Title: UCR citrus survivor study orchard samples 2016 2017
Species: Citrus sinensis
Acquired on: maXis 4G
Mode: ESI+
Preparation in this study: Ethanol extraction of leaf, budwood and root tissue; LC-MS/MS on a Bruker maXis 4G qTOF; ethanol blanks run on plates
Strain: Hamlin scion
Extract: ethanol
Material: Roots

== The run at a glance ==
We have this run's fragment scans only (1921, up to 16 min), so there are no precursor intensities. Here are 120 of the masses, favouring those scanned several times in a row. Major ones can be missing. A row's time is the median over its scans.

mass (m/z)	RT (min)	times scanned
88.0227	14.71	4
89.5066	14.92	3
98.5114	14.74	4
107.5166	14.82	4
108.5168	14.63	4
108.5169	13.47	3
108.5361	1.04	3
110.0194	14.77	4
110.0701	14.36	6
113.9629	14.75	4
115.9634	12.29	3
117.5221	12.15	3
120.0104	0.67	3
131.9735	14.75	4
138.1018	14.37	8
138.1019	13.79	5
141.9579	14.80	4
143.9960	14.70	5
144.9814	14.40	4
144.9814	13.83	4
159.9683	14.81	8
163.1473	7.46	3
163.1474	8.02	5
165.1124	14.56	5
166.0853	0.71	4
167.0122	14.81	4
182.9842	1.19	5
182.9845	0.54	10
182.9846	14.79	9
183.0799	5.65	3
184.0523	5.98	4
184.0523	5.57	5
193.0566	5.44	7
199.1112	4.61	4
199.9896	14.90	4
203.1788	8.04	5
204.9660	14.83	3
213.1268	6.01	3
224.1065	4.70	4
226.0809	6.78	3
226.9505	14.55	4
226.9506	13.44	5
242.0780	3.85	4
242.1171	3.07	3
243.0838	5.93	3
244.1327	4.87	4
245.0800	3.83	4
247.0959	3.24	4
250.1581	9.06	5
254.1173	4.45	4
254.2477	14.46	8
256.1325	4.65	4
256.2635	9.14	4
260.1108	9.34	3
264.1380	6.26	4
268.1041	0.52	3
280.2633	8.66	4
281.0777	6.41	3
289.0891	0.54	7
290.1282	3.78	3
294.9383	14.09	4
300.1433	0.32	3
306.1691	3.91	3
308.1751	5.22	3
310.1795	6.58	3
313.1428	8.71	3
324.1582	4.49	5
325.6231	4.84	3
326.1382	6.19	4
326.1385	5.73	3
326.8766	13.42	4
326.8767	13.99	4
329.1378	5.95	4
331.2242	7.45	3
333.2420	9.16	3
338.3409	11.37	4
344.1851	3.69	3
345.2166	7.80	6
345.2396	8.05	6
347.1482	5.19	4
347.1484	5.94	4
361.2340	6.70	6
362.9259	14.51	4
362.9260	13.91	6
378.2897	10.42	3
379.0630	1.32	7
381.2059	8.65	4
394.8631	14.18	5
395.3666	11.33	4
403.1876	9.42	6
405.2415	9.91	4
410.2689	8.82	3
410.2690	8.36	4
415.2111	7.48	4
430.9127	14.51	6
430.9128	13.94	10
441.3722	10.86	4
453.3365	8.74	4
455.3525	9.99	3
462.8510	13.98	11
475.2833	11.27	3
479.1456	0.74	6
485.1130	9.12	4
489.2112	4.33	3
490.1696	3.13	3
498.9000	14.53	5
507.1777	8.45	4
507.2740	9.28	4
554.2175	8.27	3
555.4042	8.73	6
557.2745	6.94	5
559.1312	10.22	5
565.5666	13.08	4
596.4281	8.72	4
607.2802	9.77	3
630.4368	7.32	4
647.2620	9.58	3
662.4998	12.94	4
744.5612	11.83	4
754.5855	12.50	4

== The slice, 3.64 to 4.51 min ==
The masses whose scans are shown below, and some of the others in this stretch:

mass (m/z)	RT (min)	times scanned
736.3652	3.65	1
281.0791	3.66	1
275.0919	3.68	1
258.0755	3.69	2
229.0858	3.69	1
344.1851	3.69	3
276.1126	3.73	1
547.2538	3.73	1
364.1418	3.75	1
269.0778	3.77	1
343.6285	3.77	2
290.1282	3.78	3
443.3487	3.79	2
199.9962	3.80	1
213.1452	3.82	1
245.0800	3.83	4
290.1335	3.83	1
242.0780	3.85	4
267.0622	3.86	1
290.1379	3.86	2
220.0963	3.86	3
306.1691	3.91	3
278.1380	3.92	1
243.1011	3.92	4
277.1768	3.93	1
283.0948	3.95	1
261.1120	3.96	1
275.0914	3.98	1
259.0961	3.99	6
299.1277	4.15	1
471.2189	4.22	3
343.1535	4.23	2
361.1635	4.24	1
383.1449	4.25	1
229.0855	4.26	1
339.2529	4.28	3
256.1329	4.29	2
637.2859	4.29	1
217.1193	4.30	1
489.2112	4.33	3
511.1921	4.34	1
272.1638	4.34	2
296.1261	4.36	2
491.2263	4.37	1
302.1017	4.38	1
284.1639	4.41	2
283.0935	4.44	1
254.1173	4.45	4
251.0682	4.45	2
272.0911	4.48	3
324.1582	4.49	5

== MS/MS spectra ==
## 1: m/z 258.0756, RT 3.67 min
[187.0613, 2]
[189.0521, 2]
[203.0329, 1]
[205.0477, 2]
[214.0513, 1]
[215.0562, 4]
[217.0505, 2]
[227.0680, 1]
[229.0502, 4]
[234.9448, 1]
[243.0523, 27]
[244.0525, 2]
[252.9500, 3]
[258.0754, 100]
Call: Likely formula C14H11NO4 ([M+H]+, ion C14H12NO4+).
Peak formulas, by exact mass: 203.0329 C11H7O4+ loss of C3H5N | 205.0477 C11H9O4+ loss of C3H3N | 214.0513 C12H8NO3+ loss of C2H4O | 217.0505 C12H9O4+ loss of C2H3N | 229.0502 C13H9O4+ loss of CH3N | 258.0754 C14H12NO4+ precursor

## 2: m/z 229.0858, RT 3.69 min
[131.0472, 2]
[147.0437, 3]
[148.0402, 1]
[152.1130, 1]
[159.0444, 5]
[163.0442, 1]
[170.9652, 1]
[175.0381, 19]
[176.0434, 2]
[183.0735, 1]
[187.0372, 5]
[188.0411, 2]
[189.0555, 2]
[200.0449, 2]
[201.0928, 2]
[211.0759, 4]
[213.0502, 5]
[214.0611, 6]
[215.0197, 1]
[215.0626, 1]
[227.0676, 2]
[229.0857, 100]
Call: Likely formula C14H12O3 ([M+H]+, ion C14H13O3+).
Chance of each structure for C14H12O3 [M+H]+: Seselin, CC1(C)C=Cc2c(ccc3ccc(=O)oc23)O1 19% | Xanthyletin, CC1(C)C=Cc2cc3ccc(=O)oc3cc2O1 11% | something else 70%
Peak formulas, by exact mass: 147.0437 C9H7O2+ loss of C5H6O | 159.0444 C10H7O2+ loss of C4H6O | 175.0381 C10H7O3+ loss of C4H6 | 187.0372 C11H7O3+ loss of C3H6 | 189.0555 C11H9O3+ loss of C3H4 | 211.0759 C14H11O2+ loss of H2O | 229.0857 C14H13O3+ precursor

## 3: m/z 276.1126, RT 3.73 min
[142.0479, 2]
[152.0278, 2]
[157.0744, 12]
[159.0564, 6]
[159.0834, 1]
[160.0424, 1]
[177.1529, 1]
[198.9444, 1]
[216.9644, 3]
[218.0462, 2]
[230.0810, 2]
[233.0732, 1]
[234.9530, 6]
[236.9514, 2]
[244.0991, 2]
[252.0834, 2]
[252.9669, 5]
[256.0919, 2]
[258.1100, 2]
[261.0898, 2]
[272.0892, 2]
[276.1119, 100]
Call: Tentative composition C17H14N3O+.

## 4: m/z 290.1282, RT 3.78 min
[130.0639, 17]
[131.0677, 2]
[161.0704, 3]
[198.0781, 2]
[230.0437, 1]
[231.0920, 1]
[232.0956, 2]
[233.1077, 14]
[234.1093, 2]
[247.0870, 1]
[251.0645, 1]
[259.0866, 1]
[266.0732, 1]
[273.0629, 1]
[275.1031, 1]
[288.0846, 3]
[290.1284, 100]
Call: Likely formula C18H15N3O ([M+H]+, ion C18H16N3O+).
Peak formulas, by exact mass: 130.0639 C9H8N+ | 161.0704 C9H9N2O+ | 231.0920 C16H11N2+ loss of C2H5NO | 233.1077 C16H13N2+ loss of C2H3NO | 247.0870 C16H11N2O+ loss of C2H5N | 259.0866 C17H11N2O+ loss of CH5N | 290.1284 C18H16N3O+ precursor

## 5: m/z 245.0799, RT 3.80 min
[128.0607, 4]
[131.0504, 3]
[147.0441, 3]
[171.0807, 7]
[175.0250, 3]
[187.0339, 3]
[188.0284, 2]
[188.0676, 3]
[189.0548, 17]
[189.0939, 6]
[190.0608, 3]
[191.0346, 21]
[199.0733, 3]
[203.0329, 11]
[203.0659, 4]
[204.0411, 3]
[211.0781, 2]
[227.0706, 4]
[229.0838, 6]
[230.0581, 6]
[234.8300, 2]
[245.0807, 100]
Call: The ion is C14H13O4+.
Peak formulas, by exact mass: 131.0504 C9H7O+ | 147.0441 C9H7O2+ loss of C5H6O2 | 171.0807 C12H11O+ loss of C2H2O3 | 189.0548 C11H9O3+ loss of C3H4O | 191.0346 C10H7O4+ loss of C4H6 | 199.0733 C13H11O2+ loss of CH2O2 | 203.0329 C11H7O4+ loss of C3H6 | 227.0706 C14H11O3+ loss of H2O | 245.0807 C14H13O4+ precursor

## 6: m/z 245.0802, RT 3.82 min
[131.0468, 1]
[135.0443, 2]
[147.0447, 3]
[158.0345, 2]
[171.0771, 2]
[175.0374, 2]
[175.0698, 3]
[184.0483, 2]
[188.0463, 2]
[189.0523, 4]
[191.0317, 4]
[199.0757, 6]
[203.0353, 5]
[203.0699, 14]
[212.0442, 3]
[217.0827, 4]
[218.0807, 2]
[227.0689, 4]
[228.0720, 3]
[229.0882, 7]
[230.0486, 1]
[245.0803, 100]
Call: The ion is C14H13O4+.
Peak formulas, by exact mass: 135.0443 C8H7O2+ | 147.0447 C9H7O2+ loss of C5H6O2 | 175.0374 C10H7O3+ loss of C4H6O | 199.0757 C13H11O2+ loss of CH2O2 | 203.0353 C11H7O4+ loss of C3H6 | 203.0699 C12H11O3+ loss of C2H2O | 227.0689 C14H11O3+ loss of H2O | 245.0803 C14H13O4+ precursor

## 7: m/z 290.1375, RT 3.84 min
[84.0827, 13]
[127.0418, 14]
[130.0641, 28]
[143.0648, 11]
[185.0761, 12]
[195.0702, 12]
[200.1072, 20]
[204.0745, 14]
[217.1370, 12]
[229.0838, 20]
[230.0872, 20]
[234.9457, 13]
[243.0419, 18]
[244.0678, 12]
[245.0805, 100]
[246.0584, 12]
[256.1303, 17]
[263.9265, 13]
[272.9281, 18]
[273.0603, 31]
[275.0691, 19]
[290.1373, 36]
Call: Tentative composition C16H20NO4+. A better scan would help confirm this. Much of the strong signal is not assigned to this ion.

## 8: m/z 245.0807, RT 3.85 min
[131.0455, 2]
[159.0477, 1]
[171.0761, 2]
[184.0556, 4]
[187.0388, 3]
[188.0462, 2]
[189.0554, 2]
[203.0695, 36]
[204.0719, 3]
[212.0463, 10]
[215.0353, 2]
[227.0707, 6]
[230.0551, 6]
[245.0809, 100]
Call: The ion is C14H13O4+.
Peak formulas, by exact mass: 187.0388 C11H7O3+ loss of C3H6O | 189.0554 C11H9O3+ loss of C3H4O | 203.0695 C12H11O3+ loss of C2H2O | 215.0353 C12H7O4+ loss of C2H6 | 227.0707 C14H11O3+ loss of H2O | 245.0809 C14H13O4+ precursor

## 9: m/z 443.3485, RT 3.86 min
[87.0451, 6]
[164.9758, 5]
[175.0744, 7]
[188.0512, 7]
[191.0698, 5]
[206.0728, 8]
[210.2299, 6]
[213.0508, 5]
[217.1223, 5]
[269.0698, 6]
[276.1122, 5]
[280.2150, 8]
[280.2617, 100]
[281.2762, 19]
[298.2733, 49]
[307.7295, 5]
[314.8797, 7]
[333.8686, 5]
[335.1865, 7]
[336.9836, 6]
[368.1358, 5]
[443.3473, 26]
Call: Tentative composition C24H47N2O5+.
Chance of each structure for C24H46N2O5 [M+H]+: CCC1CCCC(C)CCC(OC2OC(C)C(O)C(N)C2O)C(CC)CCCNC1=O 45% | CCC1CCCC(CC)C(=O)NCCCC(C)C(OC2OC(C)C(O)C(N)C2O)CC1 4% | something else 51%
Peak formulas, by exact mass: 87.0451 C4H7O2+ | 175.0744 C11H11O2+ | 191.0698 C11H11O3+ | 217.1223 C14H17O2+ | 280.2617 C18H34NO+ | 298.2733 C18H36NO2+ | 443.3473 C24H47N2O5+ precursor

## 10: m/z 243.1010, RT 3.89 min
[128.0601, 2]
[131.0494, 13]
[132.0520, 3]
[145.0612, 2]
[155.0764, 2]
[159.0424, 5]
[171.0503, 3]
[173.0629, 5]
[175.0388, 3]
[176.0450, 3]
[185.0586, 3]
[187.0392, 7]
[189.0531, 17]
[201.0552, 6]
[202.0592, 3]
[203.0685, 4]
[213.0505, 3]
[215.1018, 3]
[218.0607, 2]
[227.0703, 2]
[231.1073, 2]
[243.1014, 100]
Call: The ion is C15H15O3+. Likely class: Coumarins and derivatives.
Peak formulas, by exact mass: 131.0494 C9H7O+ | 159.0424 C10H7O2+ loss of C5H8O | 175.0388 C10H7O3+ loss of C5H8 | 185.0586 C12H9O2+ loss of C3H6O | 187.0392 C11H7O3+ loss of C4H8 | 189.0531 C11H9O3+ loss of C4H6 | 201.0552 C12H9O3+ loss of C3H6 | 203.0685 C12H11O3+ loss of C3H4 | 227.0703 C14H11O3+ loss of CH4 | 243.1014 C15H15O3+ precursor

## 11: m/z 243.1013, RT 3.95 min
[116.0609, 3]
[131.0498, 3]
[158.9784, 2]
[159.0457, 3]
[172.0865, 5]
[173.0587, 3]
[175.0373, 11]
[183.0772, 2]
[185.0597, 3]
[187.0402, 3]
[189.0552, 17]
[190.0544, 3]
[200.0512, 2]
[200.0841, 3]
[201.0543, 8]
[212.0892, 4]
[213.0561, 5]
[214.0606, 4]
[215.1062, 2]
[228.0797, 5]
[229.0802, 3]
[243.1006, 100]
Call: The ion is C15H15O3+.
Peak formulas, by exact mass: 131.0498 C9H7O+ | 173.0587 C11H9O2+ loss of C4H6O | 175.0373 C10H7O3+ loss of C5H8 | 185.0597 C12H9O2+ loss of C3H6O | 187.0402 C11H7O3+ loss of C4H8 | 189.0552 C11H9O3+ loss of C4H6 | 201.0543 C12H9O3+ loss of C3H6 | 213.0561 C13H9O3+ loss of C2H6 | 215.1062 C14H15O2+ loss of CO | 243.1006 C15H15O3+ precursor

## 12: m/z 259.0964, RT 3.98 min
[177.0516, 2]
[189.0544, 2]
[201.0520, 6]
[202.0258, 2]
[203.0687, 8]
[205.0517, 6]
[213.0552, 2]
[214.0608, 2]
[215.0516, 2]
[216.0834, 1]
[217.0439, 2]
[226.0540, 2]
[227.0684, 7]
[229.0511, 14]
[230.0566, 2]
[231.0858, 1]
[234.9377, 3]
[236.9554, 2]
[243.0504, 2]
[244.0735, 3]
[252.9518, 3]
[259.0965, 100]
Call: The ion is C15H15O4+.
Chance of each structure for C15H14O4 [M+H]+: 5-Methoxyseselin, COc1cc2c(c3oc(=O)ccc13)C=CC(C)(C)O2 9% | Alloxanthoxyletin, COc1cc2oc(=O)ccc2c2c1C=CC(C)(C)O2 7% | 4-methoxy-8,8-dimethylpyrano[2,3-f]chromen-2-one, COc1cc(=O)oc2c3c(ccc12)OC(C)(C)C=C3 6% | Xanthoxyletin, COc1c2c(cc3oc(=O)ccc13)OC(C)(C)C=C2 4% | something else 74%
Peak formulas, by exact mass: 189.0544 C11H9O3+ loss of C4H6O | 203.0687 C12H11O3+ loss of C3H4O | 213.0552 C13H9O3+ loss of C2H6O | 227.0684 C14H11O3+ loss of CH4O | 229.0511 C13H9O4+ loss of C2H6 | 259.0965 C15H15O4+ precursor

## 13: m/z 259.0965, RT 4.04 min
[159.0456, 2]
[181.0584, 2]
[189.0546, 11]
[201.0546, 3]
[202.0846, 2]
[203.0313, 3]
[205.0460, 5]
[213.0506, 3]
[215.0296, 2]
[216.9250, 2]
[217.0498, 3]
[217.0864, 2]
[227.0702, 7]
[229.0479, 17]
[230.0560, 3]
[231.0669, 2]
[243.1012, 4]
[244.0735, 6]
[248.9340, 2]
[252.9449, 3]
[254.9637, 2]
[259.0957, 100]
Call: The ion is C15H15O4+.
Chance of each structure for C15H14O4 [M+H]+: 5-Methoxyseselin, COc1cc2c(c3oc(=O)ccc13)C=CC(C)(C)O2 12% | Alloxanthoxyletin, COc1cc2oc(=O)ccc2c2c1C=CC(C)(C)O2 7% | something else 81%
Peak formulas, by exact mass: 189.0546 C11H9O3+ loss of C4H6O | 201.0546 C12H9O3+ loss of C3H6O | 217.0498 C12H9O4+ loss of C3H6 | 217.0864 C13H13O3+ loss of C2H2O | 227.0702 C14H11O3+ loss of CH4O | 229.0479 C13H9O4+ loss of C2H6 | 231.0669 C13H11O4+ loss of C2H4 | 259.0957 C15H15O4+ precursor

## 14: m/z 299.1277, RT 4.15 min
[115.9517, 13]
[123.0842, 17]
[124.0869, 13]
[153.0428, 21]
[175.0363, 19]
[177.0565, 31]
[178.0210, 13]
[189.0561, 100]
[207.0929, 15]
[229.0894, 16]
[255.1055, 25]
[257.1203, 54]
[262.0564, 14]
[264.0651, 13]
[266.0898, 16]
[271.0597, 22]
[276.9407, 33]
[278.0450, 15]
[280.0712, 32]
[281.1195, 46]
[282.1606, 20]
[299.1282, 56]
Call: Tentative composition C18H19O4+. A better scan would help confirm this. Much of the strong signal is not assigned to this ion.

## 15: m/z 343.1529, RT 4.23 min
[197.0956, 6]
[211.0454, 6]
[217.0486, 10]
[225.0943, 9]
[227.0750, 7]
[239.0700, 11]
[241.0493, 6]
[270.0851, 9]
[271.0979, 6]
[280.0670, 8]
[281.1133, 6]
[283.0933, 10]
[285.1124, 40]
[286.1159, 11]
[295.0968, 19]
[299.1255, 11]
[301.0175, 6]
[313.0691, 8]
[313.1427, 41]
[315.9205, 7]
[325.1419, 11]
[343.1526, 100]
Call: Likely formula C20H22O5 ([M+H]+, ion C20H23O5+).
Chance of each structure for C20H22O5 [M+H]+: C=CCc1cc(O)c(-c2cc(OC)c(CC3CO3)cc2O)cc1OC (in silico) 7% | COc1c2c(c3ccc(=O)oc3c1C=CC(C)(C)O)OC(C)(C)C=C2 6% | something else 87%
Peak formulas, by exact mass: 197.0956 C14H13O+ | 217.0486 C12H9O4+ | 239.0700 C15H11O3+ | 241.0493 C14H9O4+ | 271.0979 C16H15O4+ loss of C4H8O | 285.1124 C17H17O4+ loss of C3H6O | 295.0968 C18H15O4+ | 299.1255 C18H19O4+ loss of C2H4O | 313.1427 C19H21O4+ loss of CH2O | 325.1419 C20H21O4+ loss of H2O | 343.1526 C20H23O5+ precursor

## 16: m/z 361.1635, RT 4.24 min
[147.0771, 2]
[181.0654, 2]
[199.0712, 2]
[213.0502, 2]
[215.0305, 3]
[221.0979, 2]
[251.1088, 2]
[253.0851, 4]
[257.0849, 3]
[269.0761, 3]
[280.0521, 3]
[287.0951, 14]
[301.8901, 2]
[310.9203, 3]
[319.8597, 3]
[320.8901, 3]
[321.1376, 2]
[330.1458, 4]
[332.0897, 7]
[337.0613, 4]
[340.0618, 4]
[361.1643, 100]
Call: Tentative composition C20H25O6+. Another ion of the same compound would help confirm this.

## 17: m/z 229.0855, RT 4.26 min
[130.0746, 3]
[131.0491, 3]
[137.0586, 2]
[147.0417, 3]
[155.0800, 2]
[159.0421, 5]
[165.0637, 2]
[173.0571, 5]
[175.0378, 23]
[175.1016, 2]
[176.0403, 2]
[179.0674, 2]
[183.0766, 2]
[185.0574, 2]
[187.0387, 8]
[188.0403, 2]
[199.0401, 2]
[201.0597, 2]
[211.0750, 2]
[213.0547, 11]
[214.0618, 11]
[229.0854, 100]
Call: Likely formula C14H12O3 ([M+H]+, ion C14H13O3+).
Chance of each structure for C14H12O3 [M+H]+: Seselin, CC1(C)C=Cc2c(ccc3ccc(=O)oc23)O1 19% | Xanthyletin, CC1(C)C=Cc2cc3ccc(=O)oc3cc2O1 11% | something else 70%
Peak formulas, by exact mass: 131.0491 C9H7O+ loss of C5H6O2 | 137.0586 C8H9O2+ loss of C6H4O | 175.0378 C10H7O3+ loss of C4H6 | 187.0387 C11H7O3+ loss of C3H6 | 199.0401 C12H7O3+ loss of C2H6 | 211.0750 C14H11O2+ loss of H2O | 213.0547 C13H9O3+ loss of CH4 | 229.0854 C14H13O3+ precursor

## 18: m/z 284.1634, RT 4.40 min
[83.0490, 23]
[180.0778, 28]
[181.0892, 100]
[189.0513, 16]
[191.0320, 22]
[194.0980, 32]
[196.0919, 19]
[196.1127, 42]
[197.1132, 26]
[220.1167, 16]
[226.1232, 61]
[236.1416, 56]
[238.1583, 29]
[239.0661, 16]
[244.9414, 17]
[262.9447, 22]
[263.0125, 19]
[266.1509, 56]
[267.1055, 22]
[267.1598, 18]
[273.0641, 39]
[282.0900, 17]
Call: Likely formula C18H21NO2 ([M+H]+, ion C18H22NO2+).

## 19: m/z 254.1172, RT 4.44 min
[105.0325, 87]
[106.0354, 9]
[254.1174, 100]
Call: The ion is C16H16NO2+.
Peak formulas, by exact mass: 105.0325 C7H5O+ | 254.1174 C16H16NO2+ precursor

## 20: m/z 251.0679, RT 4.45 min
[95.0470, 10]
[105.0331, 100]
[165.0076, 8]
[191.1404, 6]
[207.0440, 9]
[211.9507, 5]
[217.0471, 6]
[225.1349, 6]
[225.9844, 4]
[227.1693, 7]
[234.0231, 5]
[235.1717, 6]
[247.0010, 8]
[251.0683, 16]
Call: The ion is C14H12NaO3+. Another ion of the same compound would help confirm this.
Peak formulas, by exact mass: 105.0331 C7H5O+ | 251.0683 C14H12NaO3+ precursor

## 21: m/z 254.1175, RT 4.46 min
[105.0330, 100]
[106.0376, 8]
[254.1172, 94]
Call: The ion is C16H16NO2+.
Peak formulas, by exact mass: 105.0330 C7H5O+ | 254.1172 C16H16NO2+ precursor

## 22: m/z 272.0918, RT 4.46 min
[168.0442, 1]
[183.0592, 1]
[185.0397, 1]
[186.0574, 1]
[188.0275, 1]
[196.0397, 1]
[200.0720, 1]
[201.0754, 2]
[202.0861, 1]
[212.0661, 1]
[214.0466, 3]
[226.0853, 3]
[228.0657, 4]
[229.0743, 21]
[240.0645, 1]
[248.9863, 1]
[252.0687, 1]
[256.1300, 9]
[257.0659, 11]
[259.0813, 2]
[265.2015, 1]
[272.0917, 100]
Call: Likely formula C15H13NO4 ([M+H]+, ion C15H14NO4+).
Chance of each structure for C15H13NO4 [M+H]+: Pummeline, COc1cc(O)c2c(=O)c3ccc(O)cc3n(C)c2c1 6% | 1-hydroxy-3,7-dimethoxy-10H-acridin-9-one, COc1cc(O)c2c(=O)c3cc(OC)ccc3[nH]c2c1 4% | something else 90%
Peak formulas, by exact mass: 168.0442 C11H6NO+ | 200.0720 C12H10NO2+ loss of C3H4O2 | 202.0861 C12H12NO2+ loss of C3H2O2 | 226.0853 C14H12NO2+ loss of CH2O2 | 228.0657 C13H10NO3+ loss of C2H4O | 240.0645 C14H10NO3+ loss of CH4O | 272.0917 C15H14NO4+ precursor

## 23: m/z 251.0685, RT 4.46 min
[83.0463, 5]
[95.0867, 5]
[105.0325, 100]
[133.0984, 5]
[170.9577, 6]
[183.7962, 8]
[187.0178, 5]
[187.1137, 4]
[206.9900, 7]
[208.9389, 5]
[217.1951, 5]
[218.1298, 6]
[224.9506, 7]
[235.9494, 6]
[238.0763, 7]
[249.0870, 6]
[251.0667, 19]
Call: The ion is C14H12NaO3+. Another ion of the same compound would help confirm this.
Peak formulas, by exact mass: 105.0325 C7H5O+ | 251.0667 C14H12NaO3+ precursor

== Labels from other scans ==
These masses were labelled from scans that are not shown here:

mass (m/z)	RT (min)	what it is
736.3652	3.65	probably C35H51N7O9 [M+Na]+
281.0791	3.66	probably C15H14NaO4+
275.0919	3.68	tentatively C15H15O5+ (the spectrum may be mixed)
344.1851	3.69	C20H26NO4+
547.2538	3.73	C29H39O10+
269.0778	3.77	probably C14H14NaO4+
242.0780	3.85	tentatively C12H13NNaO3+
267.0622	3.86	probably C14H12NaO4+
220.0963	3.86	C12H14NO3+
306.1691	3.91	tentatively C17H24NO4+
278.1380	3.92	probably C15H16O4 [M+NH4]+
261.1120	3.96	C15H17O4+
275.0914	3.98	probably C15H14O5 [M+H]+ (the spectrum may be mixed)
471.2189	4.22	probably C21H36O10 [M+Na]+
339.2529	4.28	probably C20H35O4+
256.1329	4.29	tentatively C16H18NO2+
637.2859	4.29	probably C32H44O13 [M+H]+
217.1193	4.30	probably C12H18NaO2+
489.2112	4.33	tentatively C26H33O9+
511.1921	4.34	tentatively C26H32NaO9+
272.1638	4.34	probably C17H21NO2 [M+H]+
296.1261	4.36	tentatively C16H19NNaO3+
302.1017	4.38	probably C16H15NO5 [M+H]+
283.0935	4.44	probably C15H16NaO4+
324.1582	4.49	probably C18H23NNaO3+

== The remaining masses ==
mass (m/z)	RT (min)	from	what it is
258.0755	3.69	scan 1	probably C14H11NO4 [M+H]+
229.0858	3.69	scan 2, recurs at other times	probably C14H12O3 [M+H]+ (perhaps background, or a peak's tail)
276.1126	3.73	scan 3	tentatively C17H14N3O+
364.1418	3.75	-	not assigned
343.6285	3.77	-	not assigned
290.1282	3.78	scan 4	probably C18H15N3O [M+H]+
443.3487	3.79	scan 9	tentatively C24H47N2O5+
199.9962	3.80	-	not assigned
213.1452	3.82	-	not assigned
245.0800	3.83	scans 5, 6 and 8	C14H13O4+
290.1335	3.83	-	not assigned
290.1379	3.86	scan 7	tentatively C16H20NO4+ (the spectrum may be mixed)
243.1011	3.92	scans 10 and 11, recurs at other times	C15H15O3+ (perhaps background, or a peak's tail)
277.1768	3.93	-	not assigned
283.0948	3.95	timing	probably [M+Na]+ of the molecule that gives 278.1380 (C15H16O4)
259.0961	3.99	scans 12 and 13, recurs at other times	C15H15O4+ (perhaps background, or a peak's tail)
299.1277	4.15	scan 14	tentatively C18H19O4+ (the spectrum may be mixed)
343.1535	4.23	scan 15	probably C20H22O5 [M+H]+
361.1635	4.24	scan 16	tentatively C20H25O6+
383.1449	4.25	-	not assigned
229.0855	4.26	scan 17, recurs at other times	probably C14H12O3 [M+H]+ (perhaps background, or a peak's tail)
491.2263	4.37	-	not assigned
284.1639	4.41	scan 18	probably C18H21NO2 [M+H]+
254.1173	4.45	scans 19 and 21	C16H16NO2+
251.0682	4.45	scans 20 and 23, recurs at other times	probably C14H12NaO3+ (perhaps background, or a peak's tail)
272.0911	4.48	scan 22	probably C15H13NO4 [M+H]+

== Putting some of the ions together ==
- At 3.92 min, 2 masses probably come from one molecule, C15H16O4: 278.1380 [M+NH4]+ and 283.0948 [M+Na]+.